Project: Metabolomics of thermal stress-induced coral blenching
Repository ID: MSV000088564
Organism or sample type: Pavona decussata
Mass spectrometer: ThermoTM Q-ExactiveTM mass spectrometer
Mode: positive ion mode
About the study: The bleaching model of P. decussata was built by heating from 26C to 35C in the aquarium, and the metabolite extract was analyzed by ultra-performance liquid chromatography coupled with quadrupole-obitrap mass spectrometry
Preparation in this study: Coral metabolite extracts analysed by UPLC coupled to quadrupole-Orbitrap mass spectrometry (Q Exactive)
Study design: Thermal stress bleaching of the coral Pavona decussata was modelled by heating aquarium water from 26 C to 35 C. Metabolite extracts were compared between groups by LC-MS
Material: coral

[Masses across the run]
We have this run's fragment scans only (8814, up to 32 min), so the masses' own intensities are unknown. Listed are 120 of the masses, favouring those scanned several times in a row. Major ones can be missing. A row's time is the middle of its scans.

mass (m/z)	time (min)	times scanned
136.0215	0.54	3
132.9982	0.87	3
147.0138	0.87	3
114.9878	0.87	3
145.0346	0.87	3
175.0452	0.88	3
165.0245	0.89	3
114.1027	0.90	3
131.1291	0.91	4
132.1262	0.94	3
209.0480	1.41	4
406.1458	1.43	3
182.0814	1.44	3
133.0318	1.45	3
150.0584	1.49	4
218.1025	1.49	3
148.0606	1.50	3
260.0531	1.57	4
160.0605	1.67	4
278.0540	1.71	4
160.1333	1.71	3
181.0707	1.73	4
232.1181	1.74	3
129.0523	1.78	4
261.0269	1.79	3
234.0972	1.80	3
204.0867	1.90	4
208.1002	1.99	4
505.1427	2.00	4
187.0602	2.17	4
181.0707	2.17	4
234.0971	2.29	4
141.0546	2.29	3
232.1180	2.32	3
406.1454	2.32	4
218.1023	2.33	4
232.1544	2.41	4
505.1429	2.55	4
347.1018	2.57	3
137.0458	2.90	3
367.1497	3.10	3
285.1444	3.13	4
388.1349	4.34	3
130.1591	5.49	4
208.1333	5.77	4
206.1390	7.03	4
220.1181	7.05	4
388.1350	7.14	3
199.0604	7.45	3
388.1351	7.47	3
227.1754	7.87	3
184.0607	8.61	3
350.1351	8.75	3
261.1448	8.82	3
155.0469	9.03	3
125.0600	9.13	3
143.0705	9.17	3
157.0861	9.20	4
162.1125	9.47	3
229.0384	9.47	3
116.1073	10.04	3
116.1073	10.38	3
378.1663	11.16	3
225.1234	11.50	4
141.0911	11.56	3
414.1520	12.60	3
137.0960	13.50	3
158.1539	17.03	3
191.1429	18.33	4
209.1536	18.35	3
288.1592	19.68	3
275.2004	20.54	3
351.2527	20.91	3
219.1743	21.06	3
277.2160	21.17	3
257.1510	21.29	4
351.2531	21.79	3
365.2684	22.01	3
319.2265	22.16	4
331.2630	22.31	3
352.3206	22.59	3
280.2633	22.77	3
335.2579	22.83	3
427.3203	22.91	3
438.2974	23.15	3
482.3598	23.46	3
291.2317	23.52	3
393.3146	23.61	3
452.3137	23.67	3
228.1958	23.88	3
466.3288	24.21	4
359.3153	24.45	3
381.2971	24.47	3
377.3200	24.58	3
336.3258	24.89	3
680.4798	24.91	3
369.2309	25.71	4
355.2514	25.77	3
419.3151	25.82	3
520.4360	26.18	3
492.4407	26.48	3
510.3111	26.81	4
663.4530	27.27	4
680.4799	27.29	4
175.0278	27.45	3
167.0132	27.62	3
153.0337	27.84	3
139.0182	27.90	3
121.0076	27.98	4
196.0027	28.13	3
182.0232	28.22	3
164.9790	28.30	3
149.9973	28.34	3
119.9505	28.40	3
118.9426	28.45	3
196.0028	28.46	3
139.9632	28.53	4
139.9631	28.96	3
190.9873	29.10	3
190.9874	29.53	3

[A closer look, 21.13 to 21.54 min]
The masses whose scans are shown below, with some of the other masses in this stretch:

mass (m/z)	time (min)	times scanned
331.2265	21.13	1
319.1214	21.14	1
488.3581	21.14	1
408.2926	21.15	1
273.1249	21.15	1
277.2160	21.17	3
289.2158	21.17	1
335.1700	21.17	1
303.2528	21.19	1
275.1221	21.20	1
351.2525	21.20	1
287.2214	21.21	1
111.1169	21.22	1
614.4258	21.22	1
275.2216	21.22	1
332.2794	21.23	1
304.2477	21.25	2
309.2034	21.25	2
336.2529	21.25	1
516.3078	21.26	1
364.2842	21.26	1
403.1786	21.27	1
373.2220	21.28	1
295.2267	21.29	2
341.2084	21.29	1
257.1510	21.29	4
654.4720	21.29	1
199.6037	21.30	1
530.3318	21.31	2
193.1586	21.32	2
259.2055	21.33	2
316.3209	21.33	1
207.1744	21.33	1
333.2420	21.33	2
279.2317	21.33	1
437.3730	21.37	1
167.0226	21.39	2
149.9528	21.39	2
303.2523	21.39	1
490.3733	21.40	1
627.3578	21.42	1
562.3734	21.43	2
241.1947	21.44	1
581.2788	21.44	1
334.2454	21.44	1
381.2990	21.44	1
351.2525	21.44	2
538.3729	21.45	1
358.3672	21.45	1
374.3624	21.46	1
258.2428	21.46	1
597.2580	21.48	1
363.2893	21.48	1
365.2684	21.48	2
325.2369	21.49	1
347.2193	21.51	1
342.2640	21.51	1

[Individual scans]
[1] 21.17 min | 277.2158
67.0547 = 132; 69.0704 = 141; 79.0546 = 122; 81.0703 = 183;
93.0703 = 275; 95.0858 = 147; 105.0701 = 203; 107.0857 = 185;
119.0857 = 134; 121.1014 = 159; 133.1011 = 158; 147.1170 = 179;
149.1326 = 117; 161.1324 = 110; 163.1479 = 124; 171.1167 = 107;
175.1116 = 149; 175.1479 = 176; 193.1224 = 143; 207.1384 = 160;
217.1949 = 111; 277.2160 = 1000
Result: Composition C18H29O2+; not identified further.
Assigned peaks:
67.0547 = C5H7+
69.0704 = C5H9+
79.0546 = C6H7+
81.0703 = C6H9+
93.0703 = C7H9+
95.0858 = C7H11+
105.0701 = C8H9+
107.0857 = C8H11+
119.0857 = C9H11+
121.1014 = C9H13+
133.1011 = C10H13+
147.1170 = C11H15+
149.1326 = C11H17+
161.1324 = C12H17+
163.1479 = C12H19+
175.1116 = C12H15O+
175.1479 = C13H19+
193.1224 = C12H17O2+ loss of C6H12
207.1384 = C13H19O2+ loss of C5H10
217.1949 = C16H25+ loss of C2H4O2
277.2160 = C18H29O2+ precursor

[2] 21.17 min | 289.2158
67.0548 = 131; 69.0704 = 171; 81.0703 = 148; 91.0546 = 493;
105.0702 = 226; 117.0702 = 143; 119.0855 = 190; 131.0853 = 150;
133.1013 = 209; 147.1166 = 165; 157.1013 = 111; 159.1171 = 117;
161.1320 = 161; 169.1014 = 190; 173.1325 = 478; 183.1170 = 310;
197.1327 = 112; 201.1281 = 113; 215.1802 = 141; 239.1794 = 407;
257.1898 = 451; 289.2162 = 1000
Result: Composition C19H29O2+; not identified further.
Assigned peaks:
67.0548 = C5H7+
69.0704 = C5H9+
81.0703 = C6H9+
91.0546 = C7H7+
105.0702 = C8H9+
117.0702 = C9H9+
119.0855 = C9H11+
131.0853 = C10H11+
133.1013 = C10H13+
147.1166 = C11H15+
157.1013 = C12H13+
159.1171 = C12H15+
161.1320 = C12H17+
173.1325 = C13H17+
201.1281 = C14H17O+ loss of C5H12O
215.1802 = C16H23+ loss of C3H6O2
239.1794 = C18H23+
257.1898 = C18H25O+ loss of CH4O
289.2162 = C19H29O2+ precursor

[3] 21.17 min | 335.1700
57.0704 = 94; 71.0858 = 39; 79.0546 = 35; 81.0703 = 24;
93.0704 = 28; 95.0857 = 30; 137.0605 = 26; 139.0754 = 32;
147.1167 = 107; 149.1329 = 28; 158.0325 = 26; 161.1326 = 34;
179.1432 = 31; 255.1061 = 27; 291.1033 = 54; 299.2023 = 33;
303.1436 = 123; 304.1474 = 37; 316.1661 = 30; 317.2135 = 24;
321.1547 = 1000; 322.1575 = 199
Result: Losses from the precursor: CH4O to 303.1436. Candidate ion formulas, none certain: C15H27O8+ 0.73. If right, neutral C15H26O8, [M+H]+. If C15H27O8+: fragment formulas: 321.1547 C14H25O8+, 303.1436 C14H23O7+, 147.1167 C11H15+, 57.0704 C4H9+. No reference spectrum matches.

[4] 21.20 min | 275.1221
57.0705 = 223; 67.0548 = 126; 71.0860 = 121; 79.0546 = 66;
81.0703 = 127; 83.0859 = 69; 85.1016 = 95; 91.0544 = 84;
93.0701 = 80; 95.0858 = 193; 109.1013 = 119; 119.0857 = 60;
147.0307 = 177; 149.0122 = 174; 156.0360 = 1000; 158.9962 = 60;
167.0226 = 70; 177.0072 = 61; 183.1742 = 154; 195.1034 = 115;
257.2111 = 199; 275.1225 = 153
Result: Low-mass fragments fit 119.0857 C9H11+, 109.1013 C8H13+, 95.0858 C7H11+, 93.0701 C7H9+, 91.0544 C7H7+, 83.0859 C6H11+, 81.0703 C6H9+, 79.0546 C6H7+, 71.0860 C5H11+, 67.0548 C5H7+, 57.0705 C4H9+. Candidate ion formulas, none certain: C15H19N2OS+ 0.14. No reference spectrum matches.

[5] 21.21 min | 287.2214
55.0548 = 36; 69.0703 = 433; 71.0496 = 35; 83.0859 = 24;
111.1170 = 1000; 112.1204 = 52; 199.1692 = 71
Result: C16H30O4, seen as [M+H]+. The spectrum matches 2,2,4-Trimethyl-1,3-pentadienol diisobutyrate, CC(C)C(=O)OCC(C)(C)C(OC(=O)C(C)C)C(C)C (MSI level 2).
Assigned peaks:
55.0548 = C4H7+
69.0703 = C5H9+
71.0496 = C4H7O+ (*C(=O)C(C)C)
111.1170 = C8H15+

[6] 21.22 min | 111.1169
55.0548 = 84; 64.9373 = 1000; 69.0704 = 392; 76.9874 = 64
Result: Composition C8H15+; not identified further. Much of the strong signal is not assigned to this ion.

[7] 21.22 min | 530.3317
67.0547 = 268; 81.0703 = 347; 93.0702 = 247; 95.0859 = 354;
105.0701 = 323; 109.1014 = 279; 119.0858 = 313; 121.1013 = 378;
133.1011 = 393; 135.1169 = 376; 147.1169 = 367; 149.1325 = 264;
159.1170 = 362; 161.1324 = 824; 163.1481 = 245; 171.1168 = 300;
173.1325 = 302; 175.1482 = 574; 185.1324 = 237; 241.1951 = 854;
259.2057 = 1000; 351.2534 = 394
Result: C27H48NO9+; most likely C27H44O9 as [M+NH4]+. No structure assigned.
Assigned peaks:
67.0547 = C5H7+
81.0703 = C6H9+
93.0702 = C7H9+
95.0859 = C7H11+
105.0701 = C8H9+
109.1014 = C8H13+
119.0858 = C9H11+
121.1013 = C9H13+
133.1011 = C10H13+
135.1169 = C10H15+
147.1169 = C11H15+
149.1325 = C11H17+
159.1170 = C12H15+
161.1324 = C12H17+
163.1481 = C12H19+
171.1168 = C13H15+
173.1325 = C13H17+
175.1482 = C13H19+
185.1324 = C14H17+
241.1951 = C18H25+
259.2057 = C18H27O+
351.2534 = C21H35O4+

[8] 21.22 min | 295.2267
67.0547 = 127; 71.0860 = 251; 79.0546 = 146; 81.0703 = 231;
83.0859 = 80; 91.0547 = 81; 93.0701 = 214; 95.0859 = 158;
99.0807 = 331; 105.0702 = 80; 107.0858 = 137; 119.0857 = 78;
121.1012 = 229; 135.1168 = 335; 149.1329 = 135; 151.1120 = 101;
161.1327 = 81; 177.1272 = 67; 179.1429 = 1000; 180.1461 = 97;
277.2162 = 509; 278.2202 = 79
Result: C18H31O3+; most likely C18H30O3 as [M+H]+. No structure assigned.
Assigned peaks:
67.0547 = C5H7+
71.0860 = C5H11+
79.0546 = C6H7+
81.0703 = C6H9+
83.0859 = C6H11+
91.0547 = C7H7+
93.0701 = C7H9+
95.0859 = C7H11+
99.0807 = C6H11O+
105.0702 = C8H9+
107.0858 = C8H11+
119.0857 = C9H11+
121.1012 = C9H13+
135.1168 = C10H15+
149.1329 = C11H17+
151.1120 = C10H15O+
161.1327 = C12H17+
177.1272 = C12H17O+
179.1429 = C12H19O+
277.2162 = C18H29O2+ loss of H2O

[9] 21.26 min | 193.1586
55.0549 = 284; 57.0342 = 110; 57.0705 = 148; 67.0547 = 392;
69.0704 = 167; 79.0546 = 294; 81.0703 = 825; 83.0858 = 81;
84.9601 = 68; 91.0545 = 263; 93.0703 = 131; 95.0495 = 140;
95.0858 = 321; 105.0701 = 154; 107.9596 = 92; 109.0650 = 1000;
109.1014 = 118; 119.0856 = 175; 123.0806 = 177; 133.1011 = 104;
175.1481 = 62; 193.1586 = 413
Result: Composition C13H21O+; not identified further.
Assigned peaks:
55.0549 = C4H7+
57.0342 = C3H5O+
57.0705 = C4H9+
67.0547 = C5H7+
69.0704 = C5H9+
79.0546 = C6H7+
81.0703 = C6H9+
83.0858 = C6H11+
91.0545 = C7H7+
93.0703 = C7H9+
95.0495 = C6H7O+ loss of C7H14
95.0858 = C7H11+ loss of C6H10O
105.0701 = C8H9+ loss of C5H12O
109.0650 = C7H9O+ loss of C6H12
109.1014 = C8H13+ loss of C5H8O
119.0856 = C9H11+ loss of C4H10O
123.0806 = C8H11O+ loss of C5H10
133.1011 = C10H13+ loss of C3H8O
175.1481 = C13H19+ loss of H2O
193.1586 = C13H21O+ precursor

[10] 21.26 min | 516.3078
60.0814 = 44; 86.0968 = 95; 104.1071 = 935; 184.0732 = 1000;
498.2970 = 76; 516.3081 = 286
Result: Fragments are those of a lysophosphatidylcholine. Mass fits LPC 18:4, C26H46NO7P, as [M+H]+.
Assigned peaks:
60.0814 = C3H10N+
86.0968 = C5H12N+
104.1071 = C5H14NO+
184.0732 = C5H15NO4P+
498.2970 = C26H45NO6P+ loss of H2O
516.3081 = C26H47NO7P+ precursor

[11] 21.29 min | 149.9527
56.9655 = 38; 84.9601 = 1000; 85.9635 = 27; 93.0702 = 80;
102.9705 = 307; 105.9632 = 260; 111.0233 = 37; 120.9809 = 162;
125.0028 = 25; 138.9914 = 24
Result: Likely inorganic or metal-containing ion.

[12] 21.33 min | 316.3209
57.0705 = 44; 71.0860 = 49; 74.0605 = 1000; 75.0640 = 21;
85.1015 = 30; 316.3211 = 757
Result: C19H42NO2+; most likely C19H41NO2 as [M+H]+. No structure assigned.
Assigned peaks:
57.0705 = C4H9+
71.0860 = C5H11+
74.0605 = C3H8NO+
316.3211 = C19H42NO2+ precursor

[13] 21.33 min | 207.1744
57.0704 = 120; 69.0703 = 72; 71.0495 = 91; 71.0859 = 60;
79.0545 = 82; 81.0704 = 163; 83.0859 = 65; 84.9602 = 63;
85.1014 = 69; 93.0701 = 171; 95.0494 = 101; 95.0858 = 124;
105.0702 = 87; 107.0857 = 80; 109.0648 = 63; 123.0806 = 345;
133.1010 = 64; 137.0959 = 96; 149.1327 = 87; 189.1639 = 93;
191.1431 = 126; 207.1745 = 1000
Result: Composition C14H23O+; not identified further.
Assigned peaks:
57.0704 = C4H9+
69.0703 = C5H9+
71.0495 = C4H7O+
71.0859 = C5H11+
79.0545 = C6H7+
81.0704 = C6H9+
83.0859 = C6H11+
85.1014 = C6H13+
93.0701 = C7H9+
95.0494 = C6H7O+
95.0858 = C7H11+
105.0702 = C8H9+
107.0857 = C8H11+
109.0648 = C7H9O+ loss of C7H14
123.0806 = C8H11O+ loss of C6H12
133.1010 = C10H13+ loss of C4H10O
137.0959 = C9H13O+ loss of C5H10
149.1327 = C11H17+ loss of C3H6O
189.1639 = C14H21+ loss of H2O
191.1431 = C13H19O+ loss of CH4
207.1745 = C14H23O+ precursor

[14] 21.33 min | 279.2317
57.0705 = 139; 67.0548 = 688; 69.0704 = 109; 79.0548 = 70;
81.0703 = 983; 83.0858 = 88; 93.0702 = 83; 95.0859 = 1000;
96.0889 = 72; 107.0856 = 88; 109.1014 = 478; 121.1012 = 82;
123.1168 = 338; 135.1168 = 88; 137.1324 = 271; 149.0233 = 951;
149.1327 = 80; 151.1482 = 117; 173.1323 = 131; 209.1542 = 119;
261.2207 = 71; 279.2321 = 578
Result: Composition C18H31O2+; not identified further. Class: Fatty Acyls.
Assigned peaks:
57.0705 = C4H9+
67.0548 = C5H7+
69.0704 = C5H9+
79.0548 = C6H7+
81.0703 = C6H9+
83.0858 = C6H11+
93.0702 = C7H9+
95.0859 = C7H11+
107.0856 = C8H11+
109.1014 = C8H13+
121.1012 = C9H13+
123.1168 = C9H15+
135.1168 = C10H15+
137.1324 = C10H17+
149.1327 = C11H17+
151.1482 = C11H19+
209.1542 = C13H21O2+ loss of C5H10
279.2321 = C18H31O2+ precursor

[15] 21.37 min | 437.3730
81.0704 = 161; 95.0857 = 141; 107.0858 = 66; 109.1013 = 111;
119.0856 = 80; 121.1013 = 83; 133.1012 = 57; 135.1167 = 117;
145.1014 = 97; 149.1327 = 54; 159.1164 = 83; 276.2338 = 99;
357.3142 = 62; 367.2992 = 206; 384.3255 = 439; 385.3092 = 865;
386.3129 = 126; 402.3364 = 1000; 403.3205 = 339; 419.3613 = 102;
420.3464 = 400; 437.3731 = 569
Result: Losses from the precursor: NH3 to 420.3464, H2O + NH3 to 402.3364. Low-mass fragments fit 149.1327 C11H17+, 145.1014 C11H13+, 135.1167 C10H15+, 133.1012 C10H13+, 121.1013 C9H13+, 119.0856 C9H11+, 109.1013 C8H13+, 107.0858 C8H11+, 95.0857 C7H11+, 81.0704 C6H9+. No confident formula. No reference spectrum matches.

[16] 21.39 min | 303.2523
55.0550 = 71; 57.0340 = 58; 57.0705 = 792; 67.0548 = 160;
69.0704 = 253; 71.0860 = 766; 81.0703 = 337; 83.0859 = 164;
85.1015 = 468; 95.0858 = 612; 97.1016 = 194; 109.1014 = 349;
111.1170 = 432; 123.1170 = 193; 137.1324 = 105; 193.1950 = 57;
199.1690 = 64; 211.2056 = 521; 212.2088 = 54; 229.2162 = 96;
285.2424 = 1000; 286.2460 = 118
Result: [M+H]+ of MG 14:0, C17H34O4; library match, given at the level the spectrum supports.
Assigned peaks:
55.0550 = C4H7+
57.0340 = C3H5O+
57.0705 = C4H9+
67.0548 = C5H7+
69.0704 = C5H9+
71.0860 = C5H11+
81.0703 = C6H9+
83.0859 = C6H11+
85.1015 = C6H13+
95.0858 = C7H11+
97.1016 = C7H13+
109.1014 = C8H13+
111.1170 = C8H15+
123.1170 = C9H15+
137.1324 = C10H17+
193.1950 = C14H25+
211.2056 = C14H27O+ loss of C3H8O3
229.2162 = C14H29O2+ loss of C3H6O2
285.2424 = C17H33O3+ loss of H2O

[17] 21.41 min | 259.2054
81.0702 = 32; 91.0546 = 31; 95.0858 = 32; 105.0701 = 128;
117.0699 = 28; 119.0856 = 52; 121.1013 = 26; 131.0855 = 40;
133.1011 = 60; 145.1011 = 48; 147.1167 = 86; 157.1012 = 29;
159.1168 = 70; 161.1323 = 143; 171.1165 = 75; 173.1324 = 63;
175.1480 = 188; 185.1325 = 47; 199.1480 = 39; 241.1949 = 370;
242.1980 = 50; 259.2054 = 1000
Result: Elutes with scan 8, and the two masses fit one molecule, C18H30O3, as [M+H]+ there and [M+H-2H2O]+ here. The ion is then C18H27O+.
Assigned peaks:
81.0702 = C6H9+
91.0546 = C7H7+
95.0858 = C7H11+
105.0701 = C8H9+
117.0699 = C9H9+
119.0856 = C9H11+
121.1013 = C9H13+
131.0855 = C10H11+
133.1011 = C10H13+
145.1011 = C11H13+
147.1167 = C11H15+
157.1012 = C12H13+
159.1168 = C12H15+
161.1323 = C12H17+ loss of C6H10O
171.1165 = C13H15+ loss of C5H12O
173.1324 = C13H17+ loss of C5H10O
175.1480 = C13H19+ loss of C5H8O
185.1325 = C14H17+ loss of C4H10O
199.1480 = C15H19+ loss of C3H8O
241.1949 = C18H25+ loss of H2O
259.2054 = C18H27O+ precursor

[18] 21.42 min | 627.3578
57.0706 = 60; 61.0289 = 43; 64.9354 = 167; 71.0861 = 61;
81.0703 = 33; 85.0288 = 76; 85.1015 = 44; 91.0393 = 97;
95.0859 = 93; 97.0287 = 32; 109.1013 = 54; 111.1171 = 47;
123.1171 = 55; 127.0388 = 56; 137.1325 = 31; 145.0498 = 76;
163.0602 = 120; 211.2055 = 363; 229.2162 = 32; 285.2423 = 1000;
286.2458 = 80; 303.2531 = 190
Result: Tentative composition C29H55O14+.
Assigned peaks:
57.0706 = C4H9+
61.0289 = C2H5O2+
71.0861 = C5H11+
85.0288 = C4H5O2+
85.1015 = C6H13+
91.0393 = C3H7O3+
95.0859 = C7H11+
109.1013 = C8H13+
111.1171 = C8H15+
123.1171 = C9H15+
127.0388 = C6H7O3+
145.0498 = C6H9O4+
163.0602 = C6H11O5+
211.2055 = C14H27O+
285.2423 = C17H33O3+
303.2531 = C17H35O4+

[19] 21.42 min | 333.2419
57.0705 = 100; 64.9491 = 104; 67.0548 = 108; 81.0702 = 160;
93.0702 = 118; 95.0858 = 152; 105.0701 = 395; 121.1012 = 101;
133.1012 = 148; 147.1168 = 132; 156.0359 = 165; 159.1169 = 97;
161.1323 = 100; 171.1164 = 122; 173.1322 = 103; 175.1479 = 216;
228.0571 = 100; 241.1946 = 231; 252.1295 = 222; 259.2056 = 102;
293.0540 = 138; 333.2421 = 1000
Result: Composition C21H33O3+; not identified further.
Assigned peaks:
57.0705 = C4H9+
67.0548 = C5H7+
81.0702 = C6H9+
93.0702 = C7H9+
95.0858 = C7H11+
105.0701 = C8H9+
121.1012 = C9H13+
133.1012 = C10H13+
147.1168 = C11H15+
159.1169 = C12H15+
161.1323 = C12H17+
171.1164 = C13H15+
173.1322 = C13H17+
175.1479 = C13H19+
241.1946 = C18H25+ loss of C3H8O3
259.2056 = C18H27O+ loss of C3H6O2
333.2421 = C21H33O3+ precursor

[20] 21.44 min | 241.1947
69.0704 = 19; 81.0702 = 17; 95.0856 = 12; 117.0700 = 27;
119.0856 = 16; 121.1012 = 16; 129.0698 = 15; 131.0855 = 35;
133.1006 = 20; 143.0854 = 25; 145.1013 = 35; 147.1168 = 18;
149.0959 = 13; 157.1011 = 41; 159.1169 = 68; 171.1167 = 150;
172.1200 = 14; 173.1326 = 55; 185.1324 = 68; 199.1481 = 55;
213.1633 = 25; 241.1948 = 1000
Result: Composition C18H25+; not identified further.
Assigned peaks:
69.0704 = C5H9+
81.0702 = C6H9+
95.0856 = C7H11+
117.0700 = C9H9+
119.0856 = C9H11+
121.1012 = C9H13+
129.0698 = C10H9+
131.0855 = C10H11+
133.1006 = C10H13+
143.0854 = C11H11+ loss of C7H14
145.1013 = C11H13+ loss of C7H12
147.1168 = C11H15+ loss of C7H10
157.1011 = C12H13+ loss of C6H12
159.1169 = C12H15+ loss of C6H10
171.1167 = C13H15+ loss of C5H10
173.1326 = C13H17+ loss of C5H8
185.1324 = C14H17+ loss of C4H8
199.1481 = C15H19+ loss of C3H6
213.1633 = C16H21+ loss of C2H4
241.1948 = C18H25+ precursor

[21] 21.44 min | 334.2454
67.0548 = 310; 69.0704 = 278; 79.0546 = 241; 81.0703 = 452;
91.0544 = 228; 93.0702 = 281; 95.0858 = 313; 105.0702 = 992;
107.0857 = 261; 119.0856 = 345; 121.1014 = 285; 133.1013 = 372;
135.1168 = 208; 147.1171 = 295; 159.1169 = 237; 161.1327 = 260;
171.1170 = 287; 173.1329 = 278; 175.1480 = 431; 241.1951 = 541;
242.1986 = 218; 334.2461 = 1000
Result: Composition C21H33O3+; not identified further. What was isolated is the M+1 isotope of that ion.

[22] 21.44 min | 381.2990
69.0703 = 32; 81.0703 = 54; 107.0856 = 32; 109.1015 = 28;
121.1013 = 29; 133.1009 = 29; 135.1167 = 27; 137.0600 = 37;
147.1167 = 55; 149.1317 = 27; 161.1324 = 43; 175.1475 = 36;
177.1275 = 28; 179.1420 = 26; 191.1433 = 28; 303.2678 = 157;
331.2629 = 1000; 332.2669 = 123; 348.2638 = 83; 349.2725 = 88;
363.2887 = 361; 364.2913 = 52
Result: C23H41O4+; most likely C23H40O4 as [M+H]+. No structure assigned.
Assigned peaks:
81.0703 = C6H9+
147.1167 = C11H15+
161.1324 = C12H17+
303.2678 = C21H35O+ loss of C2H6O3
331.2629 = C22H35O2+

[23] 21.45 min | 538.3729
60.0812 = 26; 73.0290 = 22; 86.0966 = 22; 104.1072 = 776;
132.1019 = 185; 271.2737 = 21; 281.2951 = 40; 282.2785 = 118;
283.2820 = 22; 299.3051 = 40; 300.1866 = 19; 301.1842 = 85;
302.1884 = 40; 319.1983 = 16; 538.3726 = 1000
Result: Low-mass fragments fit 132.1019 C6H14NO2+, 104.1072 C5H14NO+. No confident formula. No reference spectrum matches.

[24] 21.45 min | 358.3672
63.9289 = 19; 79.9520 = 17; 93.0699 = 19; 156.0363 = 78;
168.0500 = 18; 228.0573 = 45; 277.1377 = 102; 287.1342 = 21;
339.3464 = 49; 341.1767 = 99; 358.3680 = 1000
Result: Tentative composition C22H48NO2+. A better scan would help confirm this.

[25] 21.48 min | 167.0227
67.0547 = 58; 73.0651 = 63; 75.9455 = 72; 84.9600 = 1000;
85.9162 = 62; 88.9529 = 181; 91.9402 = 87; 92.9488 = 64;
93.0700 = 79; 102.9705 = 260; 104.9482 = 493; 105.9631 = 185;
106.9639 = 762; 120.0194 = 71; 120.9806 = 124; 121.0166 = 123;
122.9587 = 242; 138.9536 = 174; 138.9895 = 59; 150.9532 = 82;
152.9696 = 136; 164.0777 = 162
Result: Likely inorganic or metal-containing ion.

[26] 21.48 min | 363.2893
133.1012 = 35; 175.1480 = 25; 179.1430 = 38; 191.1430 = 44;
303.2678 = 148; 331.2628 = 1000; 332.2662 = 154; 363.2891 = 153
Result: Comes out with scan 22, and the two masses fit one molecule, C23H40O4, as [M+H]+ there and [M+H-H2O]+ here. That would make the ion C23H39O3+.
Assigned peaks:
191.1430 = C13H19O+
303.2678 = C21H35O+ loss of C2H4O2
331.2628 = C22H35O2+ loss of CH4O
363.2891 = C23H39O3+ precursor

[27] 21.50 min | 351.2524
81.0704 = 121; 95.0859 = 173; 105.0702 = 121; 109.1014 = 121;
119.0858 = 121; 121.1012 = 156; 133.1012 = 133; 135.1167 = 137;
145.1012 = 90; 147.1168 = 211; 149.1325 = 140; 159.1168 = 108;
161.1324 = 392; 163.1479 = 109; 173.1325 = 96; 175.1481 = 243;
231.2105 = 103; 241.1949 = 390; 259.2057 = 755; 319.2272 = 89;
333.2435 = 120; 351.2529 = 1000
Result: Probably MG 18:4, C21H34O4, as [M+H]+.
Assigned peaks:
81.0704 = C6H9+
95.0859 = C7H11+
105.0702 = C8H9+
109.1014 = C8H13+
119.0858 = C9H11+
121.1012 = C9H13+
133.1012 = C10H13+
135.1167 = C10H15+
145.1012 = C11H13+
147.1168 = C11H15+
149.1325 = C11H17+
159.1168 = C12H15+
161.1324 = C12H17+
163.1479 = C12H19+
173.1325 = C13H17+
175.1481 = C13H19+
231.2105 = C17H27+
241.1949 = C18H25+
259.2057 = C18H27O+ loss of C3H8O3
319.2272 = C20H31O3+ loss of CH4O
333.2435 = C21H33O3+ loss of H2O
351.2529 = C21H35O4+ precursor

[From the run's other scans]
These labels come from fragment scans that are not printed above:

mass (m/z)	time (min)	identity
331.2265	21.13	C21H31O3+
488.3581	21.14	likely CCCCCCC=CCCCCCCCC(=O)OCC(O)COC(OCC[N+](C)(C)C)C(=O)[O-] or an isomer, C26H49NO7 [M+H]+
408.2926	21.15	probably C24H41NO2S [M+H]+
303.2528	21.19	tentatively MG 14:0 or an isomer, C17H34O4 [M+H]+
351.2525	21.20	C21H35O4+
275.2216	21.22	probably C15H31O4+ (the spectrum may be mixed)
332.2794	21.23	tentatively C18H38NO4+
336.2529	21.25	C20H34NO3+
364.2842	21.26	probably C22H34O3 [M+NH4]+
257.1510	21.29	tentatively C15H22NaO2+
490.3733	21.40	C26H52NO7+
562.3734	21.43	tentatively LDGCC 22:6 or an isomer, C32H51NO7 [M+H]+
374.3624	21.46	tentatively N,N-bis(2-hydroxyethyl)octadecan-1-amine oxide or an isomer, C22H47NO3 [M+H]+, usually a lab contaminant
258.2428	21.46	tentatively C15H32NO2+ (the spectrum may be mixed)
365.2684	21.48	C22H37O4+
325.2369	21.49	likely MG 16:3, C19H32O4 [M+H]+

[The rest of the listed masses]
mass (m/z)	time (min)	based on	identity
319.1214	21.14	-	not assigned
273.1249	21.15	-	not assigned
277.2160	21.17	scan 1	C18H29O2+
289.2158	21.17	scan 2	C19H29O2+
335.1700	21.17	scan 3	not assigned
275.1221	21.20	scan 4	not assigned
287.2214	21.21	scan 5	putatively 2,2,4-Trimethyl-1,3-pentadienol diisobutyrate, C16H30O4 [M+H]+, usually a lab contaminant
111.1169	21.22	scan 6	probably C8H15+ (the spectrum may be mixed)
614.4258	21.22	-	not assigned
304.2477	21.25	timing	probably [M+NH4]+ of the molecule that gives 287.2214 (C16H30O4), usually a lab contaminant
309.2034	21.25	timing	probably [M+Na]+ of the molecule that gives 287.2214 (C16H30O4), usually a lab contaminant
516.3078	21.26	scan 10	LPC 18:4, C26H46NO7P [M+H]+
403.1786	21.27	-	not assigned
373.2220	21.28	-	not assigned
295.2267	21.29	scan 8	probably C18H30O3 [M+H]+
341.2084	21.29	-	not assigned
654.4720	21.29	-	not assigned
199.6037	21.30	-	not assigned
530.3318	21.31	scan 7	probably C27H44O9 [M+NH4]+
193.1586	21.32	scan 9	C13H21O+
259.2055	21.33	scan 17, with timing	probably [M+H-2H2O]+ of the molecule that gives 295.2267 (C18H30O3)
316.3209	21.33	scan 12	probably C19H41NO2 [M+H]+
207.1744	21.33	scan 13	C14H23O+
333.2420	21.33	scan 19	C21H33O3+
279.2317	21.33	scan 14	C18H31O2+
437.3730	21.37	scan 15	not assigned
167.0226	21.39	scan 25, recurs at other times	probably an inorganic or metal-containing ion (perhaps background, or a peak's tail)
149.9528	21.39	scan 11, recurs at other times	probably an inorganic or metal-containing ion (perhaps background, or a peak's tail)
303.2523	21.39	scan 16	putatively MG 14:0, C17H34O4 [M+H]+
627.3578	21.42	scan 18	tentatively C29H55O14+
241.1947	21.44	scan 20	C18H25+
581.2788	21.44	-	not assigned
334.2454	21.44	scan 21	perhaps an isotope peak of C21H33O3+
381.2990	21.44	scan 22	probably C23H40O4 [M+H]+
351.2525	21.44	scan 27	likely MG 18:4, C21H34O4 [M+H]+
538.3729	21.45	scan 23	not assigned
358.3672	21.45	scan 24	tentatively C22H48NO2+
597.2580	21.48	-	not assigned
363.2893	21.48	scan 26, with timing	probably [M+H-H2O]+ of the molecule that gives 381.2990 (C23H40O4)
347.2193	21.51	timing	probably [M+Na]+ of the molecule that gives 325.2369 (likely MG 16:3)
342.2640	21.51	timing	probably [M+NH4]+ of the molecule that gives 325.2369 (likely MG 16:3)

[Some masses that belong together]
- At 21.21 min, 3 masses probably come from one molecule, putatively 2,2,4-Trimethyl-1,3-pentadienol diisobutyrate (C16H30O4), usually a lab contaminant: 287.2214 [M+H]+, 309.2034 [M+Na]+ and 304.2477 [M+NH4]+.
- At 21.29 min, 2 masses probably come from one molecule, C18H30O3: 295.2267 [M+H]+ and 259.2055 [M+H-2H2O]+.
- At 21.44 min, 2 masses probably come from one molecule, C23H40O4: 381.2990 [M+H]+ and 363.2893 [M+H-H2O]+.
- At 21.49 min, 3 masses probably come from one molecule, likely MG 16:3 (C19H32O4): 325.2369 [M+H]+, 347.2193 [M+Na]+ and 342.2640 [M+NH4]+.